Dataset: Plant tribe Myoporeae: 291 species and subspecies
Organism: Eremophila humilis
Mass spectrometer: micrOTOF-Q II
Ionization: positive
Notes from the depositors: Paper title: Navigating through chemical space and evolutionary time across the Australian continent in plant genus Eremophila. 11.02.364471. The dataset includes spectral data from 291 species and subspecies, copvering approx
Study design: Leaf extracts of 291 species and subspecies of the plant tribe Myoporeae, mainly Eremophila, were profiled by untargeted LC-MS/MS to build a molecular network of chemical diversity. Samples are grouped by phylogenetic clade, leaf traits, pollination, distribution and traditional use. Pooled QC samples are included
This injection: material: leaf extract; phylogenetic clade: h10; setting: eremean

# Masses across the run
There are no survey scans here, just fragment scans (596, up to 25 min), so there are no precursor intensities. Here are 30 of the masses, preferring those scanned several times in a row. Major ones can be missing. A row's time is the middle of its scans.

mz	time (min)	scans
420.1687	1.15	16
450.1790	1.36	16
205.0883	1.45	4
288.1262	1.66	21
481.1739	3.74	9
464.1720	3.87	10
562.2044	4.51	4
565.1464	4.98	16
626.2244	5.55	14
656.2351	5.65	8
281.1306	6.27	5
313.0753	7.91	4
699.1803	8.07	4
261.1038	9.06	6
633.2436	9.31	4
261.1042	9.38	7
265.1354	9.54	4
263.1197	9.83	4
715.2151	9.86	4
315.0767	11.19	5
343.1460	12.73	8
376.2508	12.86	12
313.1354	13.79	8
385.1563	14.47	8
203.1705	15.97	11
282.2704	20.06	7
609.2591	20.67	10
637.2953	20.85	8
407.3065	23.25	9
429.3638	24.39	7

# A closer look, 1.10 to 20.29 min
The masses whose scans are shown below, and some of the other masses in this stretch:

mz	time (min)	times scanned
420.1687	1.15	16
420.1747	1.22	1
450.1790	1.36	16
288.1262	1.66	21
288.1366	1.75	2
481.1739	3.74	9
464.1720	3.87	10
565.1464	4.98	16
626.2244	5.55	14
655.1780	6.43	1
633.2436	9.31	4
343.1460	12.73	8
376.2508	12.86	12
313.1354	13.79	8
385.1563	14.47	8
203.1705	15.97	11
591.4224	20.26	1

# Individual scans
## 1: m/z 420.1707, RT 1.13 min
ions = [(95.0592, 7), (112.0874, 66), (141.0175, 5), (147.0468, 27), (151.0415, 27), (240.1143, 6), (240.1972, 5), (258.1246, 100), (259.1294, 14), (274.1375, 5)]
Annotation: Likely formula C20H25N3O7 ([M+H]+, ion C20H26N3O7+). A better scan would help confirm this.
Structure candidates for C20H25N3O7 [M+H]+, most likely first: O=C(C=Cc1ccccc1OC1OC(CO)C(O)C(O)C1O)NCCc1cnc[nH]1 (in silico) 8%; O=C(C=Cc1ccc(O)cc1)NCCc1cncn1C1OC(CO)C(O)C(O)C1O (in silico) 3%; something else 89%
Peak assignments: 274.1375: C11H20N3O5+; 258.1246: C14H16N3O2+; 240.1143: C14H14N3O+; 141.0175: C6H5O4+; 112.0874: C5H10N3+; 95.0592: C5H7N2+

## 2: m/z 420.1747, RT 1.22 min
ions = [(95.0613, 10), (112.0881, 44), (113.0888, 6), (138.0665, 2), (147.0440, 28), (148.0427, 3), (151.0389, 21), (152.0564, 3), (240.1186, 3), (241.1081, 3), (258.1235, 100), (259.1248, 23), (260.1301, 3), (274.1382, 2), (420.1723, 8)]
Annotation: Likely formula C20H25N3O7 ([M+H]+, ion C20H26N3O7+).
Structure candidates for C20H25N3O7 [M+H]+, most likely first: O=C(C=Cc1ccccc1OC1OC(CO)C(O)C(O)C1O)NCCc1cnc[nH]1 (in silico) 9%; O=C(C=Cc1ccc(O)cc1)NCCc1cncn1C1OC(CO)C(O)C(O)C1O (in silico) 3%; something else 88%
Peak assignments: 420.1723: C20H26N3O7+ precursor; 258.1235: C14H16N3O2+; 151.0389: C8H7O3+; 147.0440: C9H7O2+; 95.0613: C5H7N2+

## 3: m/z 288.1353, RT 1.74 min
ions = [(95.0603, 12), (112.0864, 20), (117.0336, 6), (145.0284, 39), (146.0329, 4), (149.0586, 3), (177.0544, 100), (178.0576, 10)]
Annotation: The ion is C15H18N3O3+.
Peak assignments: 177.0544: C10H9O3+; 145.0284: C9H5O2+; 117.0336: C8H5O+; 112.0864: C5H10N3+; 95.0603: C5H7N2+

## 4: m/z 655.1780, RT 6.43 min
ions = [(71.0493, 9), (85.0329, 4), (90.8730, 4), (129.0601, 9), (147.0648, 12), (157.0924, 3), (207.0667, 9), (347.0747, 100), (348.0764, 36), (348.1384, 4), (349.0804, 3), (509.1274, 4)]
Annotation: The ion is C29H35O17+. Likely class: Flavonoids.
Peak assignments: 347.0747: C17H15O8+; 207.0667: C11H11O4+; 147.0648: C6H11O4+; 71.0493: C4H7O+

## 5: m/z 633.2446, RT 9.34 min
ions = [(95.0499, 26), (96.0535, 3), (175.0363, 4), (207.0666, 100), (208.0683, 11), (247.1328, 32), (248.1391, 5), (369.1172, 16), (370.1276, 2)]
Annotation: Likely formula C28H40O16 ([M+H]+, ion C28H41O16+).
Peak assignments: 369.1172: C17H21O9+; 247.1328: C15H19O3+; 207.0666: C11H11O4+; 95.0499: C6H7O+

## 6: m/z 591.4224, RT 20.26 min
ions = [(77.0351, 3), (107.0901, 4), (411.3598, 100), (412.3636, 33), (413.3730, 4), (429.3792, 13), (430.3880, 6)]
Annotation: Likely formula C35H58O7 ([M+H]+, ion C35H59O7+).
Structure candidates for C35H58O7 [M+H]+, most likely first: CCC(CCC(C)C1CCC2C3C(=O)C=C4CC(OC5OC(CO)C(O)C(O)C5O)CCC4(C)C3CCC12C)C(C)C 47%; something else 53%
Peak assignments: 413.3730: C29H49O+; 411.3598: C29H47O+

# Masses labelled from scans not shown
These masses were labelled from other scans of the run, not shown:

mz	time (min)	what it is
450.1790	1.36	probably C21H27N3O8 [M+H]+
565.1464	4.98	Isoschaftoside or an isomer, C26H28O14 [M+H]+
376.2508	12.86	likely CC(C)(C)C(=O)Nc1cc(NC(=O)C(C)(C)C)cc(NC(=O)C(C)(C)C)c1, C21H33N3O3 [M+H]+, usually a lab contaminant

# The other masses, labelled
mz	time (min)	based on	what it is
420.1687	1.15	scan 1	probably C20H25N3O7 [M+H]+
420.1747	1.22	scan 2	probably C20H25N3O7 [M+H]+
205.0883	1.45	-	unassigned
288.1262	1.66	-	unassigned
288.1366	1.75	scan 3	C15H18N3O3+
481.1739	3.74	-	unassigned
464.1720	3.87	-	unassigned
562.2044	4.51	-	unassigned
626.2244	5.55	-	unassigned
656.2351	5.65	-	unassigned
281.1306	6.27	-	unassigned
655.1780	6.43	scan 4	C29H35O17+
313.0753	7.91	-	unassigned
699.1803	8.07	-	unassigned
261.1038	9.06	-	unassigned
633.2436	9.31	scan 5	probably C28H40O16 [M+H]+
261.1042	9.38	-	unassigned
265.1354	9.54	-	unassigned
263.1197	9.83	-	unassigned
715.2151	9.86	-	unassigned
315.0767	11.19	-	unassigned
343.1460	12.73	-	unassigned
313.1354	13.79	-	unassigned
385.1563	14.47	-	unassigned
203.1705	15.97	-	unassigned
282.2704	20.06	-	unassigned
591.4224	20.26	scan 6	probably C35H58O7 [M+H]+
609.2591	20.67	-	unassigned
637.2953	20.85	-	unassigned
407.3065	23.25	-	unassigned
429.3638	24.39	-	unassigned